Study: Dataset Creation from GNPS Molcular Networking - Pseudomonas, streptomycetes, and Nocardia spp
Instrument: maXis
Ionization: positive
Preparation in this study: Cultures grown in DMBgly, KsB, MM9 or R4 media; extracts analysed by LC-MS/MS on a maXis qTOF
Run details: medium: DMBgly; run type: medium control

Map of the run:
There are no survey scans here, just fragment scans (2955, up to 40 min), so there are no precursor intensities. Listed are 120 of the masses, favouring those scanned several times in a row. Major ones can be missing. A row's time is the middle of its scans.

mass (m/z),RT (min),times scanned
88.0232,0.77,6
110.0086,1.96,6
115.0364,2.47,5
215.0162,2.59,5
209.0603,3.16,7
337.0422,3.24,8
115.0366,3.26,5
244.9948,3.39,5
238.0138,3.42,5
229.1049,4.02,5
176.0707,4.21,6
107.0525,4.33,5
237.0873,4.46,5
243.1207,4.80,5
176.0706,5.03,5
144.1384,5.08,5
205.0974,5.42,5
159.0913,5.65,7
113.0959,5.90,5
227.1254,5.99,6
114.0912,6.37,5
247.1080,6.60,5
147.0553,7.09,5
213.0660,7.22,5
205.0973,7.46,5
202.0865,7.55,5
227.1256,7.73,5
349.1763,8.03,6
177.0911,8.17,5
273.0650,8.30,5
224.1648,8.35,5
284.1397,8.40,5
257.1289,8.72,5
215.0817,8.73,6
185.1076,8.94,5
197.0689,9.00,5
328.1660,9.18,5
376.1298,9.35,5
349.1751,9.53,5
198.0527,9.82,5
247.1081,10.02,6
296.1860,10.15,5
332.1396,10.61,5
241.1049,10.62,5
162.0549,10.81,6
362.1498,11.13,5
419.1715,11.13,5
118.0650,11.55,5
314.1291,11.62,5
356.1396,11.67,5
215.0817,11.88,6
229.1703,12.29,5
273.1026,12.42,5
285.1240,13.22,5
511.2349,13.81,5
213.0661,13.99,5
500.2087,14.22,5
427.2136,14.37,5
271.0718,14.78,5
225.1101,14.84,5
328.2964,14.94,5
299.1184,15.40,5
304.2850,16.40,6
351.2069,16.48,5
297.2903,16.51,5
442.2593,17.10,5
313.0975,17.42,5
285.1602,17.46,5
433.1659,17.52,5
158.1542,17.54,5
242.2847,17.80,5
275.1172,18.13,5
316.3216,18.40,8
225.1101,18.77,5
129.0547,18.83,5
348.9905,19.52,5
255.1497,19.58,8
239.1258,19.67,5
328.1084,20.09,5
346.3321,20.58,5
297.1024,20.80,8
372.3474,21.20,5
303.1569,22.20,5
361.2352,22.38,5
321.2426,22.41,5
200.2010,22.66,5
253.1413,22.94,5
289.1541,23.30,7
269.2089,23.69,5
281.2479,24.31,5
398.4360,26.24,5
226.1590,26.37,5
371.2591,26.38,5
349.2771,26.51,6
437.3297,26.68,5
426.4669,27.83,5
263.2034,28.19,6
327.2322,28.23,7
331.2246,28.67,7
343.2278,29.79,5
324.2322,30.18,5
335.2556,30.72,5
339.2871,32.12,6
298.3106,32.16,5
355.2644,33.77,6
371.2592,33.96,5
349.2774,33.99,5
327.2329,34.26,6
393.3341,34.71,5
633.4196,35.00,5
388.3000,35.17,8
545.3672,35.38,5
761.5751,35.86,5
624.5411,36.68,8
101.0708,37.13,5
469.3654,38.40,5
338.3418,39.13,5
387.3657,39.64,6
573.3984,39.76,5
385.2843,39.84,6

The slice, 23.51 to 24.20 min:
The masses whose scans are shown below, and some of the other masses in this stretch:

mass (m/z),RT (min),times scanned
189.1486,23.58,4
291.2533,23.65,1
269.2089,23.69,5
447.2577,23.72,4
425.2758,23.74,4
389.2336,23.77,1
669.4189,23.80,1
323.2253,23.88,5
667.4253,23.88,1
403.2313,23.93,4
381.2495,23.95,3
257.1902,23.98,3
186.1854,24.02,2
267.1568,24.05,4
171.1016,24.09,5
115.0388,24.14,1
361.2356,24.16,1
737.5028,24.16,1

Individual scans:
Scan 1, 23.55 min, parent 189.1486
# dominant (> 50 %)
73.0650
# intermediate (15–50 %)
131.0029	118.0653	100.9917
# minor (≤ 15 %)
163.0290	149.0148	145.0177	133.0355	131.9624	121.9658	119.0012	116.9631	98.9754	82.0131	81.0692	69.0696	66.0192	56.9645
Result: Ion C10H21O3+, likely [M+H]+ of C10H20O3; structure open.
Peak formulas, by exact mass:
- 69.0696 C5H9+ (loss of C5H12O3)
- 73.0650 C4H9O+ (loss of C6H12O2)
- 81.0692 C6H9+

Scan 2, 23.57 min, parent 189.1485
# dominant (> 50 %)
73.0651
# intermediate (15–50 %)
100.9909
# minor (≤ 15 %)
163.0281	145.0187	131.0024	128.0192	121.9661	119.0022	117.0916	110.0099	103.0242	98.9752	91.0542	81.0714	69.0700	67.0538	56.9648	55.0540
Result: Ion C10H21O3+, likely [M+H]+ of C10H20O3; structure open.
Peak formulas, by exact mass:
- 55.0540 C4H7+ (loss of C6H14O3)
- 67.0538 C5H7+
- 69.0700 C5H9+ (loss of C5H12O3)
- 73.0651 C4H9O+ (loss of C6H12O2)
- 91.0542 C7H7+
- 117.0916 C6H13O2+ (loss of C4H8O)

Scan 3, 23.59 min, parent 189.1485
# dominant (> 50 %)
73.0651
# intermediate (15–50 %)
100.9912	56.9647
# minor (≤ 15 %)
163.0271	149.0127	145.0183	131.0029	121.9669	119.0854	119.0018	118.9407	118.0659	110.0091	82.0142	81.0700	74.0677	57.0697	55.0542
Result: Ion C10H21O3+, likely [M+H]+ of C10H20O3; structure open.
Peak formulas, by exact mass:
- 55.0542 C4H7+ (loss of C6H14O3)
- 57.0697 C4H9+ (loss of C6H12O3)
- 73.0651 C4H9O+ (loss of C6H12O2)
- 81.0700 C6H9+
- 119.0854 C9H11+

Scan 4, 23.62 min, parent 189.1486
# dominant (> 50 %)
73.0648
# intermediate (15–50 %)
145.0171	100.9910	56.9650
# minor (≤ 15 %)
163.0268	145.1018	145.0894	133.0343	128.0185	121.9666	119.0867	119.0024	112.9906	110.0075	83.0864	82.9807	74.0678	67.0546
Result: Ion C10H21O3+, likely [M+H]+ of C10H20O3; structure open.
Peak formulas, by exact mass:
- 67.0546 C5H7+
- 73.0648 C4H9O+ (loss of C6H12O2)
- 83.0864 C6H11+ (loss of C4H10O3)
- 119.0867 C9H11+

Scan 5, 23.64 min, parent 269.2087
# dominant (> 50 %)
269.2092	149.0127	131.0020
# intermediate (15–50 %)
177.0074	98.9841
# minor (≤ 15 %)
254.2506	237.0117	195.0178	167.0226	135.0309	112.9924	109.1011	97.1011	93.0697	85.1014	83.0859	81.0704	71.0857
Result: By mass alone: 85.1014 C6H13+, 71.0857 C5H11+. Formula: undetermined. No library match.

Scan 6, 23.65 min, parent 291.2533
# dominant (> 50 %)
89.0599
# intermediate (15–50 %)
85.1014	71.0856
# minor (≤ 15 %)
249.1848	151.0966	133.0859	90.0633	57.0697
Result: Tentatively 2-[2-(2-decoxyethoxy)ethoxy]ethanol, CCCCCCCCCCOCCOCCOCCO or a related isomer (C16H34O4, [M+H]+).
Peak formulas, by exact mass:
- 57.0697 C4H9+
- 71.0856 C5H11+
- 85.1014 C6H13+
- 151.0966 C6H15O4+ (loss of C10H20)

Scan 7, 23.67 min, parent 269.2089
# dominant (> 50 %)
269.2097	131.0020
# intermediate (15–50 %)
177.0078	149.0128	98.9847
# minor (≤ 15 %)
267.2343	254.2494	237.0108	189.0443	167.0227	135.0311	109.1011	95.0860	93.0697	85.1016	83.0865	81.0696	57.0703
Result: By mass alone: 85.1016 C6H13+, 81.0696 C6H9+, 57.0703 C4H9+. Formula: undetermined. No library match.

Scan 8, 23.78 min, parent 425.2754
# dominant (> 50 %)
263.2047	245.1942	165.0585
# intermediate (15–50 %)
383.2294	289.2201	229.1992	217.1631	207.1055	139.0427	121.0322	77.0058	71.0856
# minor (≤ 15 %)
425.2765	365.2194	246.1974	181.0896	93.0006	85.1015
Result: Mass differences fit C3H6 to 383.2294. By mass alone: 85.1015 C6H13+, 71.0856 C5H11+. Formula: undetermined. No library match.

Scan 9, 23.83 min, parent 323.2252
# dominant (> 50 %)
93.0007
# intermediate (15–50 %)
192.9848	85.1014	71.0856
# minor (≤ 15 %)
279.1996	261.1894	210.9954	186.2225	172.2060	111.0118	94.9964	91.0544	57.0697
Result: Ion C16H35O4S+, likely [M+H]+ of C16H34O4S; structure open.
Peak formulas, by exact mass:
- 57.0697 C4H9+
- 71.0856 C5H11+
- 85.1014 C6H13+
- 91.0544 C7H7+
- 93.0007 C2H5O2S+
- 111.0118 C2H7O3S+
- 261.1894 C14H29O2S+ (loss of C2H6O2)
- 279.1996 C14H31O3S+ (loss of C2H4O)
Candidates for C16H34O4S [M+H]+, with the chance of each:
- 2-(2-dodecylsulfonylethoxy)ethanol, CCCCCCCCCCCCS(=O)(=O)CCOCCO (0.31)
- something else (0.69)

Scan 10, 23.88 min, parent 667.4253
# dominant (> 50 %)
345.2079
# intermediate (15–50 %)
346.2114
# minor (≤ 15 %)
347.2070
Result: Appears at about the same time as scan 9, and together they fit one molecule, C16H34O4S, as [M+H]+ there and [2M+Na]+ here. So this ion is probably C32H68NaO8S2+.

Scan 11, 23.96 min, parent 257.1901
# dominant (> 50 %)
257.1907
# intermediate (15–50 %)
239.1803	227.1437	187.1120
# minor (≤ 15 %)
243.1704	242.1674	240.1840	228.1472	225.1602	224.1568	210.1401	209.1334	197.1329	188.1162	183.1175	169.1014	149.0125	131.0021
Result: The ion is C18H25O+.
Peak formulas, by exact mass:
- 169.1014 C13H13+ (loss of C5H12O)
- 183.1175 C14H15+ (loss of C4H10O)
- 187.1120 C13H15O+ (loss of C5H10)
- 197.1329 C15H17+ (loss of C3H8O)
- 209.1334 C16H17+
- 224.1568 C17H20+•
- 227.1437 C16H19O+ (loss of C2H6)
- 239.1803 C18H23+ (loss of H2O)
- 242.1674 C17H22O+•
- 257.1907 C18H25O+ precursor

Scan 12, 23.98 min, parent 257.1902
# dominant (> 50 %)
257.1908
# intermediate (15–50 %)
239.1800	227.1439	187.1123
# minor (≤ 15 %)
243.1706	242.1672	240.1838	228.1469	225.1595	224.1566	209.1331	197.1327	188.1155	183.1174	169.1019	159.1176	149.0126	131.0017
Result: The ion is C18H25O+.
Peak formulas, by exact mass:
- 159.1176 C12H15+ (loss of C6H10O)
- 169.1019 C13H13+ (loss of C5H12O)
- 183.1174 C14H15+ (loss of C4H10O)
- 187.1123 C13H15O+ (loss of C5H10)
- 197.1327 C15H17+ (loss of C3H8O)
- 209.1331 C16H17+
- 224.1566 C17H20+•
- 227.1439 C16H19O+ (loss of C2H6)
- 239.1800 C18H23+ (loss of H2O)
- 242.1672 C17H22O+•
- 257.1908 C18H25O+ precursor

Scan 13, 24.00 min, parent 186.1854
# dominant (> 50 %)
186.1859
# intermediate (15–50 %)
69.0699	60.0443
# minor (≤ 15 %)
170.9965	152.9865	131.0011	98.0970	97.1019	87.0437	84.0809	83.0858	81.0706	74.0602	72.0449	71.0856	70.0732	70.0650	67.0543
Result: Ion C11H24NO+, likely [M+H]+ of C11H23NO; structure open.
Peak formulas, by exact mass:
- 60.0443 C2H6NO+ (loss of C9H18)
- 67.0543 C5H7+
- 69.0699 C5H9+ (loss of C6H15NO)
- 70.0650 C4H8N+ (loss of C7H16O)
- 71.0856 C5H11+ (loss of C6H13NO)
- 72.0449 C3H6NO+ (loss of C8H18)
- 74.0602 C3H8NO+ (loss of C8H16)
- 81.0706 C6H9+
- 83.0858 C6H11+ (loss of C5H13NO)
- 84.0809 C5H10N+ (loss of C6H14O)
- 97.1019 C7H13+ (loss of C4H11NO)
- 98.0970 C6H12N+ (loss of C5H12O)
- 186.1859 C11H24NO+ precursor

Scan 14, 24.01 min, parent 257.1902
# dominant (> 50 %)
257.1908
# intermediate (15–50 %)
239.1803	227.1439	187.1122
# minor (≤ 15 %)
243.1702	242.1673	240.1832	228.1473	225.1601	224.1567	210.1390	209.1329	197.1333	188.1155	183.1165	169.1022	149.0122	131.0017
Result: The ion is C18H25O+.
Peak formulas, by exact mass:
- 169.1022 C13H13+ (loss of C5H12O)
- 183.1165 C14H15+ (loss of C4H10O)
- 187.1122 C13H15O+ (loss of C5H10)
- 197.1333 C15H17+ (loss of C3H8O)
- 209.1329 C16H17+
- 224.1567 C17H20+•
- 227.1439 C16H19O+ (loss of C2H6)
- 239.1803 C18H23+ (loss of H2O)
- 242.1673 C17H22O+•
- 257.1908 C18H25O+ precursor

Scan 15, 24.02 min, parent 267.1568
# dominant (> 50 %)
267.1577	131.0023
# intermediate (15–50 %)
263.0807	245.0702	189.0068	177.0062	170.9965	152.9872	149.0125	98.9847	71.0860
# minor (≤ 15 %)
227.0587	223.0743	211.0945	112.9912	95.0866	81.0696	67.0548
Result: Mass differences fit C4H8 to 211.0945. By mass alone: 81.0696 C6H9+, 71.0860 C5H11+, 67.0548 C5H7+. Formula: undetermined. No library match.

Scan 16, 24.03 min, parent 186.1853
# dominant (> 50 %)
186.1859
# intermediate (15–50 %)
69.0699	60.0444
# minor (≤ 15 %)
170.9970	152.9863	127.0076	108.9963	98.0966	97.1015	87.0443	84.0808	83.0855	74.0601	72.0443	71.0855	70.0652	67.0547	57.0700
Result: Ion C11H24NO+, likely [M+H]+ of C11H23NO; structure open.
Peak formulas, by exact mass:
- 57.0700 C4H9+ (loss of C7H15NO)
- 60.0444 C2H6NO+ (loss of C9H18)
- 67.0547 C5H7+
- 69.0699 C5H9+ (loss of C6H15NO)
- 70.0652 C4H8N+ (loss of C7H16O)
- 71.0855 C5H11+ (loss of C6H13NO)
- 72.0443 C3H6NO+ (loss of C8H18)
- 74.0601 C3H8NO+ (loss of C8H16)
- 83.0855 C6H11+ (loss of C5H13NO)
- 84.0808 C5H10N+ (loss of C6H14O)
- 97.1015 C7H13+ (loss of C4H11NO)
- 98.0966 C6H12N+ (loss of C5H12O)
- 186.1859 C11H24NO+ precursor

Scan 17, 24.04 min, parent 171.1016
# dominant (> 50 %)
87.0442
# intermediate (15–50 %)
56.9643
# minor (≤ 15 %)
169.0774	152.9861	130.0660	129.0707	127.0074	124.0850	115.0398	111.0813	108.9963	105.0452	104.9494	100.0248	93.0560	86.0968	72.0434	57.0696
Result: Ion C9H15O3+, likely [M+H]+ of C9H14O3; structure open.
Peak formulas, by exact mass:
- 57.0696 C4H9+ (loss of C5H6O3)
- 87.0442 C4H7O2+ (loss of C5H8O)
- 111.0813 C7H11O+ (loss of C2H4O2)
- 115.0398 C5H7O3+ (loss of C4H8)

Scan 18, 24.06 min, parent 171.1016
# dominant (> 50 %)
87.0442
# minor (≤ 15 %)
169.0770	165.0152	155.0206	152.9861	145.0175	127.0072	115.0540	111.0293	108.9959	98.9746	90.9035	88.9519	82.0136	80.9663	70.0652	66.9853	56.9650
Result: Ion C9H15O3+, likely [M+H]+ of C9H14O3; structure open.
Peak formulas, by exact mass:
- 87.0442 C4H7O2+ (loss of C5H8O)

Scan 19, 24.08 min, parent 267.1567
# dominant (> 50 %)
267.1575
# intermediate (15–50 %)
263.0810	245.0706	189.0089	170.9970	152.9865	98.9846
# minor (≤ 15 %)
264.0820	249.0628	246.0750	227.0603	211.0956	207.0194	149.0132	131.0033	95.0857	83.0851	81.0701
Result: Mass differences fit C4H8 to 211.0956. By mass alone: 95.0857 C7H11+, 83.0851 C6H11+, 81.0701 C6H9+. Formula: undetermined. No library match.

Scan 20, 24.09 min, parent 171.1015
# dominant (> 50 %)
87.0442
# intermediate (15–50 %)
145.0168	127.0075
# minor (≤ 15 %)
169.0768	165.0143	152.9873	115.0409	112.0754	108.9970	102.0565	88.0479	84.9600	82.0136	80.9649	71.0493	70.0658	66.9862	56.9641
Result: Ion C9H15O3+, likely [M+H]+ of C9H14O3; structure open.

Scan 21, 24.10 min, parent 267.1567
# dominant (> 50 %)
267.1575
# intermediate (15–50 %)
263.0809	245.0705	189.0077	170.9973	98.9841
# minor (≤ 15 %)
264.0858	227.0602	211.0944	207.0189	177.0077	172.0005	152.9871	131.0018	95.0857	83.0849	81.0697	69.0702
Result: Mass differences fit C4H8 to 211.0944. By mass alone: 95.0857 C7H11+, 81.0697 C6H9+, 69.0702 C5H9+. Formula: undetermined. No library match.

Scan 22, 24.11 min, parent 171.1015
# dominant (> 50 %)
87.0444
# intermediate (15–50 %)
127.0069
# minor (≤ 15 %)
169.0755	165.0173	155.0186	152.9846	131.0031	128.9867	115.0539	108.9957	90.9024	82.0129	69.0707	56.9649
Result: Ion C9H15O3+, likely [M+H]+ of C9H14O3; structure open.
Peak formulas, by exact mass:
- 69.0707 C5H9+ (loss of C4H6O3)
- 87.0444 C4H7O2+ (loss of C5H8O)

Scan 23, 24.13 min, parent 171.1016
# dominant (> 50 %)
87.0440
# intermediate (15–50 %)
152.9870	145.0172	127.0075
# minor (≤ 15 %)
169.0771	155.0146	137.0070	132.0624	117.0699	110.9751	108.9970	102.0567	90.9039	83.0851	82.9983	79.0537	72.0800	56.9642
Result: Ion C9H15O3+, likely [M+H]+ of C9H14O3; structure open.
Peak formulas, by exact mass:
- 79.0537 C6H7+ (loss of C3H8O3)
- 83.0851 C6H11+ (loss of C3H4O3)
- 87.0440 C4H7O2+ (loss of C5H8O)
- 117.0699 C9H9+ (loss of 3 H2O)

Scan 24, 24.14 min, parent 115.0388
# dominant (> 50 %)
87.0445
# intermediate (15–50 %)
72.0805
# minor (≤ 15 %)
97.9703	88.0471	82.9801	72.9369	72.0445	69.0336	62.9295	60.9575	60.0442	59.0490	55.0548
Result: Ion C5H7O3+, likely [M+H]+ of C5H6O3; structure open.
Peak formulas, by exact mass:
- 59.0490 C3H7O+ (loss of C2O2)
- 69.0336 C4H5O+ (loss of CH2O2)
- 87.0445 C4H7O2+ (loss of CO)

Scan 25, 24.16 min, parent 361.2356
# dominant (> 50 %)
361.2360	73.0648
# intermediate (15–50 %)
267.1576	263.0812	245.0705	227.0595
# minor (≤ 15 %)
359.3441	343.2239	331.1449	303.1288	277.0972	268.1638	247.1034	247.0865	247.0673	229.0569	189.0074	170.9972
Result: Best ion formula, uncertain: C20H34NaO4+.

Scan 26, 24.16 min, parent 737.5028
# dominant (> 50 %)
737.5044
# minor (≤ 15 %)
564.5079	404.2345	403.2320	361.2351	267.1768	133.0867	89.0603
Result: Tentatively CCCCCCCCCCCCOCCOCCOCCOCCOCCOCCOCCOCCOCCOCCOCCOCCO or a related isomer (C36H74O13, [M+Na]+).
Peak formulas, by exact mass:
- 89.0603 C4H9O2+
- 133.0867 C6H13O3+
- 737.5044 C36H74NaO13+ precursor

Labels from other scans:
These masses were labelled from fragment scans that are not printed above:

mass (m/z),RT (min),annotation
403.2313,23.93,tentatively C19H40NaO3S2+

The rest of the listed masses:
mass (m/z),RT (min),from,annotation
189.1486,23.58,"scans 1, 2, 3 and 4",probably C10H20O3 [M+H]+
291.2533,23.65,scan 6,"tentatively 2-[2-(2-decoxyethoxy)ethoxy]ethanol or an isomer, C16H34O4 [M+H]+, usually a lab contaminant"
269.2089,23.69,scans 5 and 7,not assigned
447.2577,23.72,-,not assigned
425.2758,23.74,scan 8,not assigned
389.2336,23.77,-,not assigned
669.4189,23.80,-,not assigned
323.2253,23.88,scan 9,probably C16H34O4S [M+H]+
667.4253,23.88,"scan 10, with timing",probably [2M+Na]+ of the molecule that gives 323.2253 (C16H34O4S)
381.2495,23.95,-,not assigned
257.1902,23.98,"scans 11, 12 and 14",C18H25O+
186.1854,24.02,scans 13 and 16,probably C11H23NO [M+H]+
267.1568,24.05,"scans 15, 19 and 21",not assigned
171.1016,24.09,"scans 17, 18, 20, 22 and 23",probably C9H14O3 [M+H]+
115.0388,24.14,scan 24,probably C5H6O3 [M+H]+
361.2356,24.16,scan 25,tentatively C20H34NaO4+
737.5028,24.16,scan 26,"tentatively CCCCCCCCCCCCOCCOCCOCCOCCOCCOCCOCCOCCOCCOCCOCCOCCO or an isomer, C36H74O13 [M+Na]+, usually a lab contaminant"

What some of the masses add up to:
- At 23.88 min, 2 masses probably come from one molecule, C16H34O4S: 323.2253 [M+H]+ and 667.4253 [2M+Na]+.